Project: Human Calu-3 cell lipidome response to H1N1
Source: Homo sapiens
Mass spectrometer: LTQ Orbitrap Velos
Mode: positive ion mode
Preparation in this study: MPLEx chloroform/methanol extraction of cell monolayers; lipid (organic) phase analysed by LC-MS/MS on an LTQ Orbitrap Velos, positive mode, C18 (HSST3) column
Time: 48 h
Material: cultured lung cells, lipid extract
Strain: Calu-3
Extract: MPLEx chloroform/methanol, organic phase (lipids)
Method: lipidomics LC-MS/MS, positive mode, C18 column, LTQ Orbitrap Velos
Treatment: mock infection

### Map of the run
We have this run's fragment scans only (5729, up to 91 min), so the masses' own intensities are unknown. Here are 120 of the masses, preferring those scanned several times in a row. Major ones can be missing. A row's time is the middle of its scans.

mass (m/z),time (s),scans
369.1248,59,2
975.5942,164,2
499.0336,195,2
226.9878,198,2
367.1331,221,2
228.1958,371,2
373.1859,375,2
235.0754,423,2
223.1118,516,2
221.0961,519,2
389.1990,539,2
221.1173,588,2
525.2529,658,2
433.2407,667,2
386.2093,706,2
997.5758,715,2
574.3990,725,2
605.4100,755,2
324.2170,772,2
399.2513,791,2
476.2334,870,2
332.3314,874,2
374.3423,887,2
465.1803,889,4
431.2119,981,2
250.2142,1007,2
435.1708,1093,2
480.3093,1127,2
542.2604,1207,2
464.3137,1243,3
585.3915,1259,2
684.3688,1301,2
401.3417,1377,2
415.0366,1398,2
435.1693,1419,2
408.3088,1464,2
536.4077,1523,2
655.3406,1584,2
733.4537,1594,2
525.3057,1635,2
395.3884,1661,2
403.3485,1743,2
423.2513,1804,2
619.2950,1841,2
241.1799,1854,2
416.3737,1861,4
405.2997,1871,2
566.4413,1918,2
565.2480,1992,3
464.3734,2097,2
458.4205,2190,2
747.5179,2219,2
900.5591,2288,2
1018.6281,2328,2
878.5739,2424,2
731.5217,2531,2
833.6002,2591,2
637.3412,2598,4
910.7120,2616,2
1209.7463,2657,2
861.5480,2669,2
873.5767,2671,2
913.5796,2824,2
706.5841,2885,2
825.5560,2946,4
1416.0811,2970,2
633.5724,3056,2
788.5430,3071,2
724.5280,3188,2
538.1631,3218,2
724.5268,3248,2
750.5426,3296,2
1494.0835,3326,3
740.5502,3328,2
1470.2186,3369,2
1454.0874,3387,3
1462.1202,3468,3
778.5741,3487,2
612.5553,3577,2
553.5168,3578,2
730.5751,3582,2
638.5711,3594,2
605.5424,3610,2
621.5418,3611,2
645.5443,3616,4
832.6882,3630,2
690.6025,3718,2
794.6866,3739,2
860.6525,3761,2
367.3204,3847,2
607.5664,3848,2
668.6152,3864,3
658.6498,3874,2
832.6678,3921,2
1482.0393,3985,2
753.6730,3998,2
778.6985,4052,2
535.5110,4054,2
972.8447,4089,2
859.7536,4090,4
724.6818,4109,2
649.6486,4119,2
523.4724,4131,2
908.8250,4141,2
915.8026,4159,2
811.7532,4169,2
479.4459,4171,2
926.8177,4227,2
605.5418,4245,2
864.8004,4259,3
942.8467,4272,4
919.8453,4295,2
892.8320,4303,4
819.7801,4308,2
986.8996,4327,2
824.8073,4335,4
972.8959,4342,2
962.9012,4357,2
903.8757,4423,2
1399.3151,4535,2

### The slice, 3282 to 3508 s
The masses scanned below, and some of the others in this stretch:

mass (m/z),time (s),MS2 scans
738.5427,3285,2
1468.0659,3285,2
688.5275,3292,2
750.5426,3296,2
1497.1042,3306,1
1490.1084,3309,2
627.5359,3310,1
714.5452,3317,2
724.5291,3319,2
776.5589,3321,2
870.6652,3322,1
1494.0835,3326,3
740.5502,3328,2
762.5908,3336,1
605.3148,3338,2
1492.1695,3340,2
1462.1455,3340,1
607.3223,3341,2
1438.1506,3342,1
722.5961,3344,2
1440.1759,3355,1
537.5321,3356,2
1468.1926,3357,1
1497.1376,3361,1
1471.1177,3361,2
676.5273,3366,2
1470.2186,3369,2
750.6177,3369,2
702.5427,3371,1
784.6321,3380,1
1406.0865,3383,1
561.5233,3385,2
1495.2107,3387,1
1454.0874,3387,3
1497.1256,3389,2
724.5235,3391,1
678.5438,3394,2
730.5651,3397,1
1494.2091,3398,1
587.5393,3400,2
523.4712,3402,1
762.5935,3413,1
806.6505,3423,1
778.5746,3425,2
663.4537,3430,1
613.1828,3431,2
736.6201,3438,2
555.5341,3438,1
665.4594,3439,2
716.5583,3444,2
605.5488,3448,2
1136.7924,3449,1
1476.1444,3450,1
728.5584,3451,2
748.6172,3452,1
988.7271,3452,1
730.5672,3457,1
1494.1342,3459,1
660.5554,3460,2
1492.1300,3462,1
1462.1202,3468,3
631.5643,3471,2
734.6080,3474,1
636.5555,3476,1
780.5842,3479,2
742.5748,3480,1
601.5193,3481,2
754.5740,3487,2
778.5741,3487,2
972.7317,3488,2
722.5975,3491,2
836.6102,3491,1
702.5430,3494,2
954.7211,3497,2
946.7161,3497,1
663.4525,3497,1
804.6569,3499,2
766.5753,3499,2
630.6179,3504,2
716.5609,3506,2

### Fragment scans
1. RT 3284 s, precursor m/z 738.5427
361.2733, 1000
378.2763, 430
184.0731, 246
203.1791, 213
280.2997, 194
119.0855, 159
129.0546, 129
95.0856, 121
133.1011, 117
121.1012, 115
Composition C42H77NO7P+; not identified further. Class: Glycerophospholipids.
Annotated peaks:
95.0856 C7H11+
119.0855 C9H11+
121.1012 C9H13+
129.0546 C6H9O3+
133.1011 C10H13+
184.0731 C5H15NO4P+
203.1791 C15H23+
280.2997 C19H38N+
361.2733 C23H37O3+
378.2763 C19H41NO4P+

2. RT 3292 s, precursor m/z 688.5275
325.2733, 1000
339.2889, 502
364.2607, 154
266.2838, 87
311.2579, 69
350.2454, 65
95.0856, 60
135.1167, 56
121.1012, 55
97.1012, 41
Likely formula C38H74NO7P ([M+H]+, ion C38H75NO7P+). Class: Glycerophospholipids.
Annotated peaks:
95.0856 C7H11+
97.1012 C7H13+
121.1012 C9H13+
135.1167 C10H15+
266.2838 C18H36N+
311.2579 C19H35O3+
325.2733 C20H37O3+
339.2889 C21H39O3+
350.2454 C17H37NO4P+
364.2607 C18H39NO4P+

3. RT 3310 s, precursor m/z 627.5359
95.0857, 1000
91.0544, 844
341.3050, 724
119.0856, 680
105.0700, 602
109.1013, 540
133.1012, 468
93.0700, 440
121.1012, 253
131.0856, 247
Likely formula C41H72O5 ([M+H-H2O]+, ion C41H71O4+). Class: Glycerolipids.
Annotated peaks:
91.0544 C7H7+
93.0700 C7H9+
95.0857 C7H11+
105.0700 C8H9+
109.1013 C8H13+
119.0856 C9H11+
121.1012 C9H13+
131.0856 C10H11+
133.1012 C10H13+
341.3050 C21H41O3+

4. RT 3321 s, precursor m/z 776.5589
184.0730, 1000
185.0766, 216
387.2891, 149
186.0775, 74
Composition C45H79NO7P+; not identified further. Class: Glycerophospholipids.
Annotated peaks:
184.0730 C5H15NO4P+
387.2891 C25H39O3+

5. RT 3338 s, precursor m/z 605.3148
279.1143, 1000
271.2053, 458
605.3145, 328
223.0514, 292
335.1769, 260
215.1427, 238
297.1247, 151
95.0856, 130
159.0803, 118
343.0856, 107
Level 3: C33H50O6P2 | [M+H]+ | Bis (2,4-di-tert-butylphenyl) pentaerythritol diphosphite or isomer | CC(C)(C)c1ccc(OP2OCC3(CO2)COP(Oc2ccc(C(C)(C)C)cc2C(C)(C)C)OC3)c(C(C)(C)C)c1.
Annotated peaks:
159.0803 C11H11O+
215.1427 C15H19O+
223.0514 C11H12O3P+
271.2053 C19H27O+
279.1143 C15H20O3P+
335.1769 C19H28O3P+
605.3145 precursor

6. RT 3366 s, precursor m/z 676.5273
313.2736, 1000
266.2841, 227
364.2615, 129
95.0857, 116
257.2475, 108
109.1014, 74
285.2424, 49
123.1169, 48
Likely formula C37H74NO7P ([M+H]+, ion C37H75NO7P+). Class: Glycerophospholipids.
Annotated peaks:
95.0857 C7H11+
109.1014 C8H13+
123.1169 C9H15+
257.2475 C16H33O2+
266.2841 C18H36N+
285.2424 C17H33O3+
313.2736 C19H37O3+
364.2615 C18H39NO4P+

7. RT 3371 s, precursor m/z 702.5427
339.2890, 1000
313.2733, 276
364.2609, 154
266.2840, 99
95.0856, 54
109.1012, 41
Likely formula C39H76NO7P ([M+H]+, ion C39H77NO7P+). Class: Glycerophospholipids.
Annotated peaks:
95.0856 C7H11+
109.1012 C8H13+
266.2840 C18H36N+
313.2733 C19H37O3+
339.2890 C21H39O3+
364.2609 C18H39NO4P+

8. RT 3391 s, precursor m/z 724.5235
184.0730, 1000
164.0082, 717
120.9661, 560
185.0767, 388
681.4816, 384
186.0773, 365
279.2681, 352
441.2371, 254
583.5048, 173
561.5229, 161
Composition C39H76NNaO7P+; not identified further. Class: Glycerophospholipids.
Annotated peaks:
164.0082 C2H8NNaO4P+
279.2681 C19H35O+
441.2371 C21H39NaO6P+
583.5048 C37H68NaO3+
681.4816 C37H71NaO7P+ (C2H5N lost)

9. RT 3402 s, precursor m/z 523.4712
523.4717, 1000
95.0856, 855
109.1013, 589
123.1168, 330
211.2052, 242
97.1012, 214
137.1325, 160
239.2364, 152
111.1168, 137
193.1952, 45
Composition C33H63O4+; not identified further. Class: Glycerolipids.
Annotated peaks:
95.0856 C7H11+
97.1012 C7H13+
109.1013 C8H13+
111.1168 C8H15+
123.1168 C9H15+
137.1325 C10H17+
193.1952 C14H25+
211.2052 C14H27O+
239.2364 C16H31O+
523.4717 precursor

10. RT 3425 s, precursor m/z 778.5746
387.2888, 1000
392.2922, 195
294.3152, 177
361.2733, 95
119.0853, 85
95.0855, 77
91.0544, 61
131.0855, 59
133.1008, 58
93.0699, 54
Composition C45H81NO7P+; not identified further. Class: Glycerophospholipids.
Annotated peaks:
91.0544 C7H7+
93.0699 C7H9+
95.0855 C7H11+
119.0853 C9H11+
131.0855 C10H11+
133.1008 C10H13+
294.3152 C20H40N+
361.2733 C23H37O3+
387.2888 C25H39O3+
392.2922 C20H43NO4P+

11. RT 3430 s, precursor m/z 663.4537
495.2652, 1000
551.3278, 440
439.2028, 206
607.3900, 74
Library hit: Tris(2,4-di-tert-butylphenyl)phosphate; C42H63O4P; [M+H]+; CC(C)(C)c1ccc(OP(=O)(Oc2ccc(C(C)(C)C)cc2C(C)(C)C)Oc2ccc(C(C)(C)C)cc2C(C)(C)C)c(C(C)(C)C)c1. (Organic phosphoric acids and derivatives).
Annotated peaks:
439.2028 C26H32O4P+
495.2652 C30H40O4P+
551.3278 C34H48O4P+
607.3900 C38H56O4P+ (C4H8 lost)

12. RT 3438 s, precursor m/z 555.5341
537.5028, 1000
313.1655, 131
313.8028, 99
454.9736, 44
Reads as inorganic or metal-containing ion.

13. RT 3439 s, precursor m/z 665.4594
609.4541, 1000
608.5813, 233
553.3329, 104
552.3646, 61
Tentative composition C42H64O4P+. The selected precursor is its M+2 isotope peak.

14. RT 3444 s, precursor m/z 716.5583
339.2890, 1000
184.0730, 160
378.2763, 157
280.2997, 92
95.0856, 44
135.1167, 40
Likely formula C40H78NO7P ([M+H]+, ion C40H79NO7P+). Class: Glycerophospholipids.
Annotated peaks:
95.0856 C7H11+
135.1167 C10H15+
184.0730 C5H15NO4P+
280.2997 C19H38N+
339.2890 C21H39O3+
378.2763 C19H41NO4P+

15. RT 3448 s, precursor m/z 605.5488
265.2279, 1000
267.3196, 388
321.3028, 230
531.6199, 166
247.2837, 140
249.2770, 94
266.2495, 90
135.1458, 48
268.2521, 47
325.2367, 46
Composition C39H73O4+; not identified further. This scan alone may not settle the call.

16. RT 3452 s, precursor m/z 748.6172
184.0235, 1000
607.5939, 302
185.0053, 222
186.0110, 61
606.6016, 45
Tentative composition C42H87NO7P+. This scan alone may not settle the call.

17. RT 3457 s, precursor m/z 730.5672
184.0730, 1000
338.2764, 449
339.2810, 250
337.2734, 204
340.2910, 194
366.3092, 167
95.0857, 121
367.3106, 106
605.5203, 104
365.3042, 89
Fragments with one fitting formula: 95.0857 C7H11+.

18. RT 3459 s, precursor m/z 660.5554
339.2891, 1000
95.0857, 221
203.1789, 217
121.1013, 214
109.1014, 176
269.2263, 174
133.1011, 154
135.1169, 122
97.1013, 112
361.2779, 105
Tentative composition C41H74NO5+.
Annotated peaks:
95.0857 C7H11+
97.1013 C7H13+
109.1014 C8H13+
121.1013 C9H13+
133.1011 C10H13+
135.1169 C10H15+
203.1789 C15H23+
269.2263 C20H29+
339.2891 C21H39O3+
361.2779 C26H35N+•

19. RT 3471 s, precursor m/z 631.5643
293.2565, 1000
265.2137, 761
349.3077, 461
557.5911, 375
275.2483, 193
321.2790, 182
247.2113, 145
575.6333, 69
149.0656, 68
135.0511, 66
Composition C41H75O4+; not identified further. This scan alone may not settle the call.

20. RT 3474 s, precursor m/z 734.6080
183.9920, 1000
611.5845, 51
Formula candidates: C41H85NO7P+, score 0.10.

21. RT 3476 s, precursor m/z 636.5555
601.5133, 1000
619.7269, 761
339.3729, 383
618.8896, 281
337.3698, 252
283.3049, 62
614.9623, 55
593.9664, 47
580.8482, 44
Tentative composition C39H74NO5+. Some main peaks are unassigned, so the spectrum may be mixed.

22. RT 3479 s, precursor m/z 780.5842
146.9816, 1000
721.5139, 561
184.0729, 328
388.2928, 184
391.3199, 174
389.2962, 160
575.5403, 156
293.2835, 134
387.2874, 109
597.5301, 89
No confident match or formula.

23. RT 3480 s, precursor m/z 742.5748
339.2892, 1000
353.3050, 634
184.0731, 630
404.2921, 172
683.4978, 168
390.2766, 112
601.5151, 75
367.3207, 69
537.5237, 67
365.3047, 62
Tentative composition C42H81NO7P+.
Annotated peaks:
184.0731 C5H15NO4P+
339.2892 C21H39O3+
353.3050 C22H41O3+
365.3047 C23H41O3+
367.3207 C23H43O3+
390.2766 C20H41NO4P+
404.2921 C21H43NO4P+
537.5237 C35H69O3+
683.4978 C39H72O7P+ (C3H9N lost)

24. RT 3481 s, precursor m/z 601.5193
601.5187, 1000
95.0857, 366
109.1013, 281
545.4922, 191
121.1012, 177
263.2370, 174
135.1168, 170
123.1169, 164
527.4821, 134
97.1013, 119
Likely formula C39H70O5 ([M+H-H2O]+, ion C39H69O4+).
Annotated peaks:
95.0857 C7H11+
97.1013 C7H13+
109.1013 C8H13+
121.1012 C9H13+
123.1169 C9H15+
135.1168 C10H15+
263.2370 C18H31O+
527.4821 C36H63O2+ (C3H6O2 lost)
545.4922 C36H65O3+ (C3H4O lost)
601.5187 precursor

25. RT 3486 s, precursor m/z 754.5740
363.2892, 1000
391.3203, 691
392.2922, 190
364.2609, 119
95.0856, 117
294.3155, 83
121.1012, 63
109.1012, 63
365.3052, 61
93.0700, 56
Composition C43H81NO7P+; not identified further. Class: Glycerophospholipids.
Annotated peaks:
93.0700 C7H9+
95.0856 C7H11+
109.1012 C8H13+
121.1012 C9H13+
294.3155 C20H40N+
363.2892 C23H39O3+
364.2609 C18H39NO4P+
365.3052 C23H41O3+
391.3203 C25H43O3+
392.2922 C20H43NO4P+

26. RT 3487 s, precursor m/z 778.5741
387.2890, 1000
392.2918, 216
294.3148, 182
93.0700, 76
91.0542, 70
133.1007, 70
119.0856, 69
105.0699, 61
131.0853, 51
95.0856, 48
Composition C45H81NO7P+; not identified further. Class: Glycerophospholipids.
Annotated peaks:
91.0542 C7H7+
93.0700 C7H9+
95.0856 C7H11+
105.0699 C8H9+
119.0856 C9H11+
131.0853 C10H11+
133.1007 C10H13+
294.3148 C20H40N+
387.2890 C25H39O3+
392.2918 C20H43NO4P+

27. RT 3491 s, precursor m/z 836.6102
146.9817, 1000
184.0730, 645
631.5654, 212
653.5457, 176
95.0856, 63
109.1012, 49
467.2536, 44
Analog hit: PC 34:1 | [M+Na]+ | delta +54.0470 | +C4H6. Formula C46H88NO8P, [M+Na]+. The scaffold is a hypothesis.
Annotated peaks:
95.0856 C7H11+
109.1012 C8H13+
146.9817 C2H5NaO4P+
467.2536 C23H41NaO6P+

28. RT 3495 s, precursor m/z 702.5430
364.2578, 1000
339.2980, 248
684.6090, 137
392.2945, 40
Tentative composition C39H77NO7P+. This scan alone may not settle the call.

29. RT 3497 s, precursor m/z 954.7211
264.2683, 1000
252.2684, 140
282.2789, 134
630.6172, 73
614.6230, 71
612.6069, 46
Tentatively the lipid Hex2Cer 42:2;O2 (C54H101NO13, [M+H-H2O]+).
Annotated peaks:
252.2684 C17H34N+
264.2683 C18H34N+
282.2789 C18H36NO+
612.6069 C42H78NO+
614.6230 C42H80NO+
630.6172 C42H80NO2+

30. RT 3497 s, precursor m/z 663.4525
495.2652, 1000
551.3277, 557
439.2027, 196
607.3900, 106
Neutral formula C42H63O4P ([M+H]+); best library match Tris(2,4-di-tert-butylphenyl)phosphate, SMILES CC(C)(C)c1ccc(OP(=O)(Oc2ccc(C(C)(C)C)cc2C(C)(C)C)Oc2ccc(C(C)(C)C)cc2C(C)(C)C)c(C(C)(C)C)c1. (Organic phosphoric acids and derivatives).
Annotated peaks:
439.2027 C26H32O4P+
495.2652 C30H40O4P+
551.3277 C34H48O4P+
607.3900 C38H56O4P+ (C4H8 lost)

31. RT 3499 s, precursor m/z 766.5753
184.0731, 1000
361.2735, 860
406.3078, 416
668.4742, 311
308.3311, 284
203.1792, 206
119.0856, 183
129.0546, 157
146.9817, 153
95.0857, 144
Composition C44H81NO7P+; not identified further. Class: Glycerophospholipids.
Annotated peaks:
95.0857 C7H11+
119.0856 C9H11+
129.0546 C6H9O3+
184.0731 C5H15NO4P+
203.1792 C15H23+
308.3311 C21H42N+
361.2735 C23H37O3+
406.3078 C21H45NO4P+
668.4742 C38H69O7P+•

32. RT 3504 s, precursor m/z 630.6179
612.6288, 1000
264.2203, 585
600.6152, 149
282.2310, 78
Composition C42H80NO2+; not identified further. This scan alone may not settle the call. Some main peaks are unassigned, so the spectrum may be mixed.

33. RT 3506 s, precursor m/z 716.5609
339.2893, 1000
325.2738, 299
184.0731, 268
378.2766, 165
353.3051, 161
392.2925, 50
Likely formula C40H78NO7P ([M+H]+, ion C40H79NO7P+). Class: Glycerophospholipids.
Annotated peaks:
184.0731 C5H15NO4P+
325.2738 C20H37O3+
339.2893 C21H39O3+
353.3051 C22H41O3+
378.2766 C19H41NO4P+
392.2925 C20H43NO4P+

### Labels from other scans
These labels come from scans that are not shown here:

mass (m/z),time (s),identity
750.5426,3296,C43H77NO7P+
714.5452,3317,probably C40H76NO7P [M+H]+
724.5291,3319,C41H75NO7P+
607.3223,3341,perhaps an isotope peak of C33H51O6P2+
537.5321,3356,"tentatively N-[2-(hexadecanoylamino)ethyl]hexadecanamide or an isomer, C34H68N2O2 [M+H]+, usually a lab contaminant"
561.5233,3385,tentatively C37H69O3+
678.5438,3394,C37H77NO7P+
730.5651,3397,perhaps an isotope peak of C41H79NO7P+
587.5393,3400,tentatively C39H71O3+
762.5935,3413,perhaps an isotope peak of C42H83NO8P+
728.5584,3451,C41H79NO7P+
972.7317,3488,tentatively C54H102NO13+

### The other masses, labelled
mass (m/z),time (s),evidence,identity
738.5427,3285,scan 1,C42H77NO7P+
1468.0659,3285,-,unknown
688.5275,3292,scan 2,probably C38H74NO7P [M+H]+
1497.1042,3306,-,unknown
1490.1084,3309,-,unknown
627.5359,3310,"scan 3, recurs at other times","probably C41H72O5 [M+H-H2O]+ (perhaps background, or a peak's tail)"
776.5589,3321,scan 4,C45H79NO7P+
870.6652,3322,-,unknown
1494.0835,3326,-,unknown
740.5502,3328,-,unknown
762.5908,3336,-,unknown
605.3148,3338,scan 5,"tentatively Bis (2,4-di-tert-butylphenyl) pentaerythritol diphosphite or an isomer, C33H50O6P2 [M+H]+, usually a lab contaminant"
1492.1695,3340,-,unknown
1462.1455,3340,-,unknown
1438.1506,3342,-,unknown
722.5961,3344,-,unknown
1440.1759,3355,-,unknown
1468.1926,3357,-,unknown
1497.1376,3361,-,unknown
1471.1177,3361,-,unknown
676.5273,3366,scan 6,probably C37H74NO7P [M+H]+
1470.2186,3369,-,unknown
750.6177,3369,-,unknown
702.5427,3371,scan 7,probably C39H76NO7P [M+H]+
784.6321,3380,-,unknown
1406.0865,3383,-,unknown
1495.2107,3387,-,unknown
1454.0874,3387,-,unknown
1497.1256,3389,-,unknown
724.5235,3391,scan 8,C39H76NNaO7P+
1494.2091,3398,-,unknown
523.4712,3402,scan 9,C33H63O4+
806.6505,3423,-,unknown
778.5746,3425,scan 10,C45H81NO7P+
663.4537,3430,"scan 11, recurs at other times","putatively Tris(2,4-di-tert-butylphenyl)phosphate, C42H63O4P [M+H]+, usually a lab contaminant (perhaps background, or a peak's tail)"
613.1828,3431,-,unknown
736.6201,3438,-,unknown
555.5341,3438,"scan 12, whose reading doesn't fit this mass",unknown
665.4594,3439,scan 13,perhaps an isotope peak of C42H64O4P+
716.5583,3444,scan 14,probably C40H78NO7P [M+H]+
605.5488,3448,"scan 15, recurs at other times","probably C39H73O4+ (perhaps background, or a peak's tail)"
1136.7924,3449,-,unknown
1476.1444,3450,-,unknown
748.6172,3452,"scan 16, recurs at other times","tentatively C42H87NO7P+ (perhaps background, or a peak's tail)"
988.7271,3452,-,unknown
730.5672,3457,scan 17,unknown
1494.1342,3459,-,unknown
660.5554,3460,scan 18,tentatively C41H74NO5+
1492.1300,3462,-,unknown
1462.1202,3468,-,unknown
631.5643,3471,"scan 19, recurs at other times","probably C41H75O4+ (perhaps background, or a peak's tail)"
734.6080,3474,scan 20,unknown
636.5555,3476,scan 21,tentatively C39H74NO5+ (the spectrum may be mixed)
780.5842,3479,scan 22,unknown
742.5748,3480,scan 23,tentatively C42H81NO7P+
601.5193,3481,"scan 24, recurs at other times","probably C39H70O5 [M+H-H2O]+ (perhaps background, or a peak's tail)"
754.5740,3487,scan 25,C43H81NO7P+
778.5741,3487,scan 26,C45H81NO7P+
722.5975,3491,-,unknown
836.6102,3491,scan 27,probably C46H88NO8P [M+Na]+
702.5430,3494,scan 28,tentatively C39H77NO7P+
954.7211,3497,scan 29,"tentatively Hex2Cer 42:2;O2, C54H101NO13 [M+H-H2O]+"
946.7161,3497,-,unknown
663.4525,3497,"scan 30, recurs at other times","putatively Tris(2,4-di-tert-butylphenyl)phosphate, C42H63O4P [M+H]+, usually a lab contaminant (perhaps background, or a peak's tail)"
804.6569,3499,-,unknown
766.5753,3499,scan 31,C44H81NO7P+
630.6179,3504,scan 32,probably C42H80NO2+ (the spectrum may be mixed)
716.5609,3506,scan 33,probably C40H78NO7P [M+H]+